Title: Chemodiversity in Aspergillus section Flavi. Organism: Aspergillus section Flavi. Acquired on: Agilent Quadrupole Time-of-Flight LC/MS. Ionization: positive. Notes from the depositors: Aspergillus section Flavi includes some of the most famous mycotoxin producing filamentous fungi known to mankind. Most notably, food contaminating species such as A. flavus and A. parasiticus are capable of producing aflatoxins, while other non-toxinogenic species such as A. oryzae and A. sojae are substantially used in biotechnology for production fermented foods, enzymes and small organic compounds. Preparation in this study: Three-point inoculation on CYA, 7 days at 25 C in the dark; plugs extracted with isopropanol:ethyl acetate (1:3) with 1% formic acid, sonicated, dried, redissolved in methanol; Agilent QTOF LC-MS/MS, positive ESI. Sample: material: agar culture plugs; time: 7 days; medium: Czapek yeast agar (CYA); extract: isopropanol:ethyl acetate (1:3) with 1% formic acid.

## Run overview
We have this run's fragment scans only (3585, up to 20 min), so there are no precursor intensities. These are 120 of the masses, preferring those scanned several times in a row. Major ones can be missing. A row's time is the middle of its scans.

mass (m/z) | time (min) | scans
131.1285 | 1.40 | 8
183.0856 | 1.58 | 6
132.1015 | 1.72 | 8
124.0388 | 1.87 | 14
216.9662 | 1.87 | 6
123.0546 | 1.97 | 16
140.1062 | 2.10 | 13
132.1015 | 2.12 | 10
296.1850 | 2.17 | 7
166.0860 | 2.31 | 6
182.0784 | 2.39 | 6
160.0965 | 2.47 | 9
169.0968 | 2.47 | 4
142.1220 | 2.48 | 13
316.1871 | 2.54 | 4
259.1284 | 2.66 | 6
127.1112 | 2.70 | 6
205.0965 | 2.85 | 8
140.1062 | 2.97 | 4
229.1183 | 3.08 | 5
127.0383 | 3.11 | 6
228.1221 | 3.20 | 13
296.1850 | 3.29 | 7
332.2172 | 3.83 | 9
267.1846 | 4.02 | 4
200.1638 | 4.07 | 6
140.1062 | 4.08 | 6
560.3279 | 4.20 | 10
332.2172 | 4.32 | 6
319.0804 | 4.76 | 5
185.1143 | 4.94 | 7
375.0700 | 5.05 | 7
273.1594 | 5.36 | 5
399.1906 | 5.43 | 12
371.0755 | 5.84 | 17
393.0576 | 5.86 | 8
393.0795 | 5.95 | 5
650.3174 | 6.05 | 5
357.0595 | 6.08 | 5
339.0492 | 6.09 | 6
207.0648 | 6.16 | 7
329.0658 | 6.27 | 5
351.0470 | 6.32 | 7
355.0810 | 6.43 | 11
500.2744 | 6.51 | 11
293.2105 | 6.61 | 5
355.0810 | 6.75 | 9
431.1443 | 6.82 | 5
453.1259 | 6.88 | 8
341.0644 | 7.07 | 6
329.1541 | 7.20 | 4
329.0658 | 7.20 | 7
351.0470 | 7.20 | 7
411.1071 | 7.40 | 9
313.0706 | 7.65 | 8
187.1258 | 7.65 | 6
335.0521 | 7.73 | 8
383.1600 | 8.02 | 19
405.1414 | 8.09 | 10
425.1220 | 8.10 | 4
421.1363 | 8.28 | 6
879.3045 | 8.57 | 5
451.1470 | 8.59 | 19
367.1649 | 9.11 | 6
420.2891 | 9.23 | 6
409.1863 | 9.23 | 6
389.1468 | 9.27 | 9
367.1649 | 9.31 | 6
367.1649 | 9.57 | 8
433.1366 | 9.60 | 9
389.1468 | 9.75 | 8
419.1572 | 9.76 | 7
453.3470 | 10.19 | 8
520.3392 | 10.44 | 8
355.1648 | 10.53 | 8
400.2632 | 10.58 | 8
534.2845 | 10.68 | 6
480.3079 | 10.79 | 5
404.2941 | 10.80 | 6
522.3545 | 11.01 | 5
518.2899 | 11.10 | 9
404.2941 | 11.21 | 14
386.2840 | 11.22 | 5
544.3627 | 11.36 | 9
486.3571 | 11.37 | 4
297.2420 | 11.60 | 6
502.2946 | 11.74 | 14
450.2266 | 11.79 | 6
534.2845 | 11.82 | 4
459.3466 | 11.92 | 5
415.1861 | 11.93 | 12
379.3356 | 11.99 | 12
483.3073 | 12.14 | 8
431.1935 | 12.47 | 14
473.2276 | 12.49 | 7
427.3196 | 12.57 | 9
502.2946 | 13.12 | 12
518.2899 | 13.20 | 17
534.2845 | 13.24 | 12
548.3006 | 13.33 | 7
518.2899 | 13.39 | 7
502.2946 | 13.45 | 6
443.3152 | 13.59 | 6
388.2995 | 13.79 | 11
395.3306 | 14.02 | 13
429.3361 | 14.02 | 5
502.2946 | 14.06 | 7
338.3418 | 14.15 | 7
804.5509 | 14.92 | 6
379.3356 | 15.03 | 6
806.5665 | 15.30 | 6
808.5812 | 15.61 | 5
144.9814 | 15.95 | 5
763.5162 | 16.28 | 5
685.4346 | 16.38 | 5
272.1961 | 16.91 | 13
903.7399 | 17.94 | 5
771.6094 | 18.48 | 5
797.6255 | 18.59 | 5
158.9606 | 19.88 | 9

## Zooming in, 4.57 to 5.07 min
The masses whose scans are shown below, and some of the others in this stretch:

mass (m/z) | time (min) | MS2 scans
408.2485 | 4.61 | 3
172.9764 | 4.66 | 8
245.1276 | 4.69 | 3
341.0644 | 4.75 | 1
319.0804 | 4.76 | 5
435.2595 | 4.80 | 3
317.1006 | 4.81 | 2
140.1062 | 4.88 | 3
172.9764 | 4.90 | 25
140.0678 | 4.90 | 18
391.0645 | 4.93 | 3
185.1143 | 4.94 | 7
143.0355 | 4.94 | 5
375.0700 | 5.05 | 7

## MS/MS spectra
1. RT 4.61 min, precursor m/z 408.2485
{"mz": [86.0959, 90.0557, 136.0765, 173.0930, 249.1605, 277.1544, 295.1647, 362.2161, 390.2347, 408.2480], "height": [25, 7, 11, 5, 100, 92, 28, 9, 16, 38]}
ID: Likely formula C21H33N3O5 ([M+H]+, ion C21H34N3O5+). (p = 0.98).
Chance of each structure for C21H33N3O5 [M+H]+:
  Leu-Tyr-Leu, CC(C)CC(N)C(=O)NC(Cc1ccc(O)cc1)C(=O)NC(CC(C)C)C(=O)O (0.07)
  Ile-Tyr-Leu, CCC(C)C(N)C(=O)NC(Cc1ccc(O)cc1)C(=O)NC(CC(C)C)C(=O)O (0.04)
  other (0.89)
Peak formulas, by exact mass:
  408.2480 C21H34N3O5+ (precursor)
  295.1647 C15H23N2O4+
  277.1544 C15H21N2O3+
  249.1605 C14H21N2O2+
  90.0557 C3H8NO2+
  86.0959 C5H12N+

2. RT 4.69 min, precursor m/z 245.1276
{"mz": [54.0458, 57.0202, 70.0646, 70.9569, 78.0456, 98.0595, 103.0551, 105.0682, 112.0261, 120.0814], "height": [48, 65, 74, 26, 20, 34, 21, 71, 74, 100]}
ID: The ion is C14H17N2O2+. (p = 1.00). Class: Carboxylic acids and derivatives.
Peak formulas, by exact mass:
  120.0814 C8H10N+
  112.0261 C4H4N2O2+•
  103.0551 C8H7+
  98.0595 C5H8NO+
  78.0456 C6H6+•
  70.0646 C4H8N+

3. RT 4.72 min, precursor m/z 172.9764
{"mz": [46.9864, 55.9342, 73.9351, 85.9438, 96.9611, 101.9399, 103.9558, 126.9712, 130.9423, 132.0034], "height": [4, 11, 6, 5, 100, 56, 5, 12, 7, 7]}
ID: Likely inorganic or metal-containing ion. (p = 0.80)

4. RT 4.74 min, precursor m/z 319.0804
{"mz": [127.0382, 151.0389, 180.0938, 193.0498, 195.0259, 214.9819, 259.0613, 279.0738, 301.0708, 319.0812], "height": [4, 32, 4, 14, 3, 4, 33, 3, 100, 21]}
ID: Likely Octoketide 4b, Cc1cc(O)cc2c1C(=O)CC(O)(Cc1cc(=O)cc(O)o1)O2 (C16H14O7, [M+H]+). (p = 0.88). Class: Benzopyrans.
Chance of each structure for C16H14O7 [M+H]+:
  Octoketide 4b, Cc1cc(O)cc2c1C(=O)CC(O)(Cc1cc(=O)cc(O)o1)O2 (0.88)
  other (0.12)
Peak formulas, by exact mass:
  319.0812 C16H15O7+ (precursor)
  301.0708 C16H13O6+ (loss of H2O)
  193.0498 C10H9O4+
  151.0389 C8H7O3+
  127.0382 C6H7O3+

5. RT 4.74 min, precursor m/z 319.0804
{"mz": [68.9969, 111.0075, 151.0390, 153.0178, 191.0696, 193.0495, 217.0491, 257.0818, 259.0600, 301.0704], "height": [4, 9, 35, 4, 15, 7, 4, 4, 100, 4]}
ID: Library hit: Octoketide 4b; C16H14O7; [M+H]+; Cc1cc(O)cc2c1C(=O)CC(O)(Cc1cc(=O)cc(O)o1)O2. Compound class: Organoheterocyclic compounds > Benzopyrans.
Peak formulas, by exact mass:
  301.0704 C16H13O6+ (loss of H2O)
  259.0600 C14H11O5+ (loss of C2H4O2)
  217.0491 C12H9O4+
  193.0495 C10H9O4+
  191.0696 C11H11O3+
  153.0178 C7H5O4+
  151.0390 C8H7O3+
  111.0075 C5H3O3+
  68.9969 C3HO2+

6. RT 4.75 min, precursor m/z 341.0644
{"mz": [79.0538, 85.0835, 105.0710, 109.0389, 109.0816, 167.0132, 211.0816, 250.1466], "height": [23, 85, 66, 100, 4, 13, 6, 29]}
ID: Elutes with scan 4, and the two masses fit one molecule, C16H14O7, as [M+H]+ there and [M+Na]+ here. The ion is then C16H14NaO7+.

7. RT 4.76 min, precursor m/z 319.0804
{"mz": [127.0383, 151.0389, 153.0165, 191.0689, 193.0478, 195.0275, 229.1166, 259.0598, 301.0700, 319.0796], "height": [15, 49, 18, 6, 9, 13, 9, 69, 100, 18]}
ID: Formula C16H14O7, ion [M+H]+. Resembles Octoketide 4b (Cc1cc(O)cc2c1C(=O)CC(O)(Cc1cc(=O)cc(O)o1)O2) but not peak for peak; possibly an isomer. (Organoheterocyclic compounds / Benzopyrans).
Peak formulas, by exact mass:
  319.0796 C16H15O7+ (precursor)
  301.0700 C16H13O6+ (loss of H2O)
  259.0598 C14H11O5+ (loss of C2H4O2)
  195.0275 C9H7O5+
  193.0478 C10H9O4+
  191.0689 C11H11O3+
  151.0389 C8H7O3+
  127.0383 C6H7O3+

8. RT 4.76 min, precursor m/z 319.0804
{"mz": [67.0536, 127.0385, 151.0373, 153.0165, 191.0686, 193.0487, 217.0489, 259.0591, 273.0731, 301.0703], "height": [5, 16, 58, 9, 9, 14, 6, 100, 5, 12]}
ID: [M+H]+ of Octoketide 4b (C16H14O7); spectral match. c1c(O)cc(C)c2c1OC(O)(Cc1cc(=O)cc(O)o1)CC2=O. (Organoheterocyclic compounds > Benzopyrans).
Peak formulas, by exact mass:
  301.0703 C16H13O6+ (loss of H2O)
  259.0591 C14H11O5+ (loss of C2H4O2)
  217.0489 C12H9O4+
  193.0487 C10H9O4+
  191.0686 C11H11O3+
  127.0385 C6H7O3+

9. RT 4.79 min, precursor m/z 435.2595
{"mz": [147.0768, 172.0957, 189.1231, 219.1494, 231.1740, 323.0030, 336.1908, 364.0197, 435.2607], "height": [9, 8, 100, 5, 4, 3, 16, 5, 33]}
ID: Likely formula C22H34N4O5 ([M+H]+, ion C22H35N4O5+). (p = 0.96). Class: Carboxylic acids and derivatives.
Chance of each structure for C22H34N4O5 [M+H]+:
  CC(C)OC(=O)C(CCC(N)=O)NC(=O)C(Cc1ccccc1)NC(=O)C(N)C(C)C (in silico) (0.11)
  other (0.89)
Peak formulas, by exact mass:
  435.2607 C22H35N4O5+ (precursor)
  336.1908 C17H26N3O4+ (loss of C5H9NO)
  219.1494 C13H19N2O+
  189.1231 C8H17N2O3+
  172.0957 C8H14NO3+
  147.0768 C5H11N2O3+

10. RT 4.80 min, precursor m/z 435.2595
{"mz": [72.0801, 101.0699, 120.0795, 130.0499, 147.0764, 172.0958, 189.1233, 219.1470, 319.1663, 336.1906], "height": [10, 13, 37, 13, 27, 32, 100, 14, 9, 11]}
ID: Likely formula C22H34N4O5 ([M+H]+, ion C22H35N4O5+). (p = 0.97). Class: Carboxylic acids and derivatives.
Chance of each structure for C22H34N4O5 [M+H]+:
  CC(C)OC(=O)C(CCC(N)=O)NC(=O)C(Cc1ccccc1)NC(=O)C(N)C(C)C (in silico) (0.11)
  other (0.89)
Peak formulas, by exact mass:
  336.1906 C17H26N3O4+ (loss of C5H9NO)
  219.1470 C13H19N2O+
  189.1233 C8H17N2O3+
  172.0958 C8H14NO3+
  147.0764 C5H11N2O3+
  130.0499 C5H8NO3+
  120.0795 C8H10N+
  101.0699 C4H9N2O+
  72.0801 C4H10N+

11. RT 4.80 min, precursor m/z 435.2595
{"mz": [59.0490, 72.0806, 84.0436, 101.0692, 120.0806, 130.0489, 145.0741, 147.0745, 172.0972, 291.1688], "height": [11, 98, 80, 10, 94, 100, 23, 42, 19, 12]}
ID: Likely formula C22H34N4O5 ([M+H]+, ion C22H35N4O5+). (p = 0.96). Class: Carboxylic acids and derivatives.
Peak formulas, by exact mass:
  291.1688 C16H23N2O3+
  172.0972 C8H14NO3+
  130.0489 C5H8NO3+
  120.0806 C8H10N+
  84.0436 C4H6NO+
  72.0806 C4H10N+
  59.0490 C3H7O+

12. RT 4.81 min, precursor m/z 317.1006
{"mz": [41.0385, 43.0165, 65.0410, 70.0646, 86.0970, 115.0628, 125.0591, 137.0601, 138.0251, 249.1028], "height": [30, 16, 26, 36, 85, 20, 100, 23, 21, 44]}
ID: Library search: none. Formula: undetermined. Small ions: 86.0970 C5H12N+, 70.0646 C4H8N+, 41.0385 C3H5+. Commonly read as 86.0970 (leucine or isoleucine immonium), 70.0646 (proline immonium), though other structures fit.

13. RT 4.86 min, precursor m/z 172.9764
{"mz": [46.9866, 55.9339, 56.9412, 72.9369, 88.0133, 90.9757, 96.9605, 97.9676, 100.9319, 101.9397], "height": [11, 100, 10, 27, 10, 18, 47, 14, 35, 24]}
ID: Likely inorganic or metal-containing ion. (p = 0.80)

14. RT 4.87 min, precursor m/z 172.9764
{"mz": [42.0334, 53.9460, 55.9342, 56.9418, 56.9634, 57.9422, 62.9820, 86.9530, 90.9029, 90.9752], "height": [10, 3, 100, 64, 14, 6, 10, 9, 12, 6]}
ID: Likely inorganic or metal-containing ion. (p = 0.80)

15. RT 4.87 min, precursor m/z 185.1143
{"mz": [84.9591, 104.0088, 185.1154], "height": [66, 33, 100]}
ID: Likely inorganic or metal-containing ion. This scan alone may not settle the call. (p = 0.78)

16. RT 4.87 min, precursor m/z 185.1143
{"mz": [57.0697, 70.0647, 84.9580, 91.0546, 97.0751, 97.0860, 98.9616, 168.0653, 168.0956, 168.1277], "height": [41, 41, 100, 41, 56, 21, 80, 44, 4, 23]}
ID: Likely inorganic or metal-containing ion. This scan alone may not settle the call. (p = 0.78)

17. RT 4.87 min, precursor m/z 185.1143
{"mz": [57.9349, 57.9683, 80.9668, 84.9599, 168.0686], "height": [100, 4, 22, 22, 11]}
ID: Likely inorganic or metal-containing ion. This scan alone may not settle the call. (p = 0.77)

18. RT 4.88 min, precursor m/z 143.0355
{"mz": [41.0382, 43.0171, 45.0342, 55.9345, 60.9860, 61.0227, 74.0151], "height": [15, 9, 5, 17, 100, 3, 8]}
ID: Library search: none. Formula: undetermined. Small ions: 45.0342 C2H5O+, 41.0382 C3H5+.

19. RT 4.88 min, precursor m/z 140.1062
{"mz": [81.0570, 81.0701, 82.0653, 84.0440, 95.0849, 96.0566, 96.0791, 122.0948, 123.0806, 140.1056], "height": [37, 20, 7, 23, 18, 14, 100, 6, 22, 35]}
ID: Likely formula C8H13NO ([M+H]+, ion C8H14NO+). (p = 0.70).
Chance of each structure for C8H13NO [M+H]+:
  9-Azabicyclo[3.3.1]nonan-3-one, O=C1CC2CCCC(C1)N2 (0.16)
  3-amino-5,5-dimethylcyclohex-2-en-1-one, CC1(C)CC(=O)C=C(N)C1 (0.08)
  other (0.76)
Peak formulas, by exact mass:
  140.1056 C8H14NO+ (precursor)
  123.0806 C8H11O+ (loss of NH3)
  95.0849 C7H11+ (loss of CH3NO)
  84.0440 C4H6NO+ (loss of C4H8)
  82.0653 C5H8N+ (loss of C3H6O)
  81.0701 C6H9+ (loss of C2H5NO)

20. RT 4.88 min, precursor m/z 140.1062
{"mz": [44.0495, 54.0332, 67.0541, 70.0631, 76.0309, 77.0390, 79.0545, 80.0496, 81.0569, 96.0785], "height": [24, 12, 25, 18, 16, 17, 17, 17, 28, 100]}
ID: Likely formula C8H13NO ([M+H]+, ion C8H14NO+). (p = 0.74).
Chance of each structure for C8H13NO [M+H]+:
  9-Azabicyclo[3.3.1]nonan-3-one, O=C1CC2CCCC(C1)N2 (0.09)
  Tropinone, CN1C2CCC1CC(=O)C2 (0.07)
  1,2,3,4,4a,5,6,7a-octahydrocyclopenta[b]pyridin-7-one, O=C1CCC2CCCNC12 (0.04)
  5-oxa-1-azatricyclo[5.2.1.04,10]decane, C1CN2CCC3OCC1C32 (0.04)
  other (0.76)
Peak formulas, by exact mass:
  80.0496 C5H6N+ (loss of C3H8O)
  79.0545 C6H7+ (loss of C2H7NO)
  77.0390 C6H5+
  76.0309 C6H4+•
  67.0541 C5H7+ (loss of C3H7NO)
  54.0332 C3H4N+ (loss of C5H10O)
  44.0495 C2H6N+ (loss of C6H8O)

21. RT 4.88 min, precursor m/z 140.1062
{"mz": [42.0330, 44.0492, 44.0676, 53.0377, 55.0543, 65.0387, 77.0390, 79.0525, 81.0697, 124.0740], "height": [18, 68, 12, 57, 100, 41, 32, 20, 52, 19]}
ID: Likely formula C8H13NO ([M+H]+, ion C8H14NO+). (p = 0.96).
Chance of each structure for C8H13NO [M+H]+:
  9-Azabicyclo[3.3.1]nonan-3-one, O=C1CC2CCCC(C1)N2 (0.19)
  2,4,5-trimethyl-2,3-dihydro-1H-pyridin-6-one, CC1=C(C)C(=O)NC(C)C1 (0.03)
  other (0.78)
Peak formulas, by exact mass:
  81.0697 C6H9+ (loss of C2H5NO)
  77.0390 C6H5+
  65.0387 C5H5+ (loss of C3H9NO)
  55.0543 C4H7+ (loss of C4H7NO)
  53.0377 C4H5+ (loss of C4H9NO)
  44.0492 C2H6N+ (loss of C6H8O)
  42.0330 C2H4N+ (loss of C6H10O)

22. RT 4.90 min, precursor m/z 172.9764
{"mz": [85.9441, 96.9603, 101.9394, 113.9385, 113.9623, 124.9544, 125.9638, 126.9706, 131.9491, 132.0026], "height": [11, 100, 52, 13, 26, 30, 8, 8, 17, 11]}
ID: Likely inorganic or metal-containing ion. (p = 0.80)

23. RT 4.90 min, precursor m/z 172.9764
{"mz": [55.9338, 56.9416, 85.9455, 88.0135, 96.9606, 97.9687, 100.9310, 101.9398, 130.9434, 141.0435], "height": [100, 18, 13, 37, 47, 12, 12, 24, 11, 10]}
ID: Likely inorganic or metal-containing ion. (p = 0.80)

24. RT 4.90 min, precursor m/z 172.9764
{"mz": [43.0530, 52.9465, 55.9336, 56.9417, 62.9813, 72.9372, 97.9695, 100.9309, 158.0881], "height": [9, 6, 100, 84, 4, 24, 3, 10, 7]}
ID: Likely inorganic or metal-containing ion. (p = 0.80)

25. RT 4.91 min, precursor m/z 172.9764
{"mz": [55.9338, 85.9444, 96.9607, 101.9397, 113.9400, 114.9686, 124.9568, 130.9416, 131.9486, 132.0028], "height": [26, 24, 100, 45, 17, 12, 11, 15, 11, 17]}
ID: Likely inorganic or metal-containing ion. (p = 0.80)

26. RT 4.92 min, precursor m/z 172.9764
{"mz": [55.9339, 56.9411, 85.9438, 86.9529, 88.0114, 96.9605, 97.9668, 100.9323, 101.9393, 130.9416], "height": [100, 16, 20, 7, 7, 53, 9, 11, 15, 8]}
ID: Likely inorganic or metal-containing ion. (p = 0.80)

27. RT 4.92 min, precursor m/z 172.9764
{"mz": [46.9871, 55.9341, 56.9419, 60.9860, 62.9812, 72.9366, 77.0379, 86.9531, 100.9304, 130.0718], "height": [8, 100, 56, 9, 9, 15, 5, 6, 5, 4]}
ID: Likely inorganic or metal-containing ion. (p = 0.80)

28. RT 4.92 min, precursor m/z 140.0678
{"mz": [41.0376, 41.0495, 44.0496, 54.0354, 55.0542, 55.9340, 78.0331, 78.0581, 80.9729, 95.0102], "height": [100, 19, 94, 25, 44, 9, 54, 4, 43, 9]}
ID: Ion formula probably C5H11NNaO2+. This scan alone may not settle the call. (p = 0.65).
Chance of each structure for C5H11NO2 [M+Na]+:
  Amyl nitrite, CC(C)CCON=O (0.15)
  other (0.85)
Peak formulas, by exact mass:
  95.0102 C3H4NaO2+ (loss of C2H7N)
  55.0542 C4H7+ (loss of CH4NNaO2)
  44.0496 C2H6N+ (loss of C3H5NaO2)
  41.0376 C3H5+ (loss of C2H6NNaO2)

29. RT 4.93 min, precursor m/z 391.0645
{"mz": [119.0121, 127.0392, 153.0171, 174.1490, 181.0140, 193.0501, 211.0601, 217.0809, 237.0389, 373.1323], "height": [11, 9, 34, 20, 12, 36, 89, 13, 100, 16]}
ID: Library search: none. Formula: undetermined. Small ions: 174.1490 C9H20NO2+, 127.0392 C6H7O3+.

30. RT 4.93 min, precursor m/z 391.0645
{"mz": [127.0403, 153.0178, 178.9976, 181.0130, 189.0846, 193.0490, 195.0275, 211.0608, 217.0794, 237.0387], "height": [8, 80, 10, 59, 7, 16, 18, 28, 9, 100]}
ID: Ion formula probably C18H15O10+. (p = 0.59).
Peak formulas, by exact mass:
  237.0387 C11H9O6+
  211.0608 C10H11O5+
  195.0275 C9H7O5+
  193.0490 C10H9O4+
  181.0130 C8H5O5+
  153.0178 C7H5O4+

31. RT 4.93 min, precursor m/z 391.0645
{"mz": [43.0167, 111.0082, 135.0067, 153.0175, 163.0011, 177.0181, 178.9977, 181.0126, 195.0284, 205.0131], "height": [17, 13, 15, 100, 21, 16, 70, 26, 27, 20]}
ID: Ion formula probably C18H15O10+. (p = 0.59).
Peak formulas, by exact mass:
  195.0284 C9H7O5+
  181.0126 C8H5O5+
  177.0181 C9H5O4+
  153.0175 C7H5O4+
  111.0082 C5H3O3+
  43.0167 C2H3O+

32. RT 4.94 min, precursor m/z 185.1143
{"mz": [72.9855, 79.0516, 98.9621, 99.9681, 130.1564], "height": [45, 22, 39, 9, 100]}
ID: Likely inorganic or metal-containing ion. This scan alone may not settle the call. (p = 0.78)

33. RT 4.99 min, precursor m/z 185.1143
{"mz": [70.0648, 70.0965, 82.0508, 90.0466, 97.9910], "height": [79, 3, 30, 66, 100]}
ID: Likely inorganic or metal-containing ion. This scan alone may not settle the call. (p = 0.78)

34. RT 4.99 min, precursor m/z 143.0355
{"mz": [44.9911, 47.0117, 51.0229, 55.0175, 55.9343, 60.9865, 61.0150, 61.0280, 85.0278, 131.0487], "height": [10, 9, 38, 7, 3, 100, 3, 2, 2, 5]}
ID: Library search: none. Formula: undetermined. Small ions: 55.0175 C3H3O+, 51.0229 C4H3+.

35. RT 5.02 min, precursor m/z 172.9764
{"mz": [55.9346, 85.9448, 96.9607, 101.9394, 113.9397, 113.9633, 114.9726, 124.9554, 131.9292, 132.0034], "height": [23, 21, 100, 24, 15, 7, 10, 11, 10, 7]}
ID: Likely inorganic or metal-containing ion. (p = 0.80)

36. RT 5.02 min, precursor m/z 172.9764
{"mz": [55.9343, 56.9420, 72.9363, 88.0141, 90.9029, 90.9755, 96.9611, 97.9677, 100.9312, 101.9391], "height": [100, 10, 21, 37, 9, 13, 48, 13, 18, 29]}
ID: Likely inorganic or metal-containing ion. (p = 0.80)

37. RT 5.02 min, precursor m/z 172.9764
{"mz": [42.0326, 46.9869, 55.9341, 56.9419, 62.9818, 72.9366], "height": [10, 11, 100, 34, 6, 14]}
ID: Likely inorganic or metal-containing ion. (p = 0.80)

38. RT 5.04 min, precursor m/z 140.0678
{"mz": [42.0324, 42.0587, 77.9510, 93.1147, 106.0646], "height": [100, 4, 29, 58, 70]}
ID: Ion formula probably C5H11NNaO2+. This scan alone may not settle the call. Some main peaks are unassigned, so the spectrum may be mixed.

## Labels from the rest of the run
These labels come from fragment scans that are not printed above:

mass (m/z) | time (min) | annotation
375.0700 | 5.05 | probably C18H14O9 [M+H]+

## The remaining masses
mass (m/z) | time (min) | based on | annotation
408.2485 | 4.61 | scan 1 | probably C21H33N3O5 [M+H]+
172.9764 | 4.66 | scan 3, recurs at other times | probably an inorganic or metal-containing ion (perhaps background, or a peak's tail)
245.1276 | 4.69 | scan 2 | C14H17N2O2+
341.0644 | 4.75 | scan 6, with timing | probably [M+Na]+ of the molecule that gives 319.0804 (likely Octoketide 4b)
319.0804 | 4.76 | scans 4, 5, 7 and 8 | likely Octoketide 4b, C16H14O7 [M+H]+
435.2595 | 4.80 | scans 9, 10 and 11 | probably C22H34N4O5 [M+H]+
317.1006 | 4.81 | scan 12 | unknown
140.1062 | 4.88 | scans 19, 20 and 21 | probably C8H13NO [M+H]+
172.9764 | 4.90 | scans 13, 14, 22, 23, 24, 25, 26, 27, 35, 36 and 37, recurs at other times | probably an inorganic or metal-containing ion (perhaps background, or a peak's tail)
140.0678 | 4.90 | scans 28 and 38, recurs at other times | tentatively C5H11NNaO2+ (perhaps background, or a peak's tail)
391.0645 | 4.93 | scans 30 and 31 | tentatively C18H15O10+
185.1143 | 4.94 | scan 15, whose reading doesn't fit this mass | unknown
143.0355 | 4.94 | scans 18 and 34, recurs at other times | unknown (perhaps background, or a peak's tail)

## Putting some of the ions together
- At 4.76 min, 2 masses probably come from one molecule, likely Octoketide 4b (C16H14O7): 319.0804 [M+H]+ and 341.0644 [M+Na]+.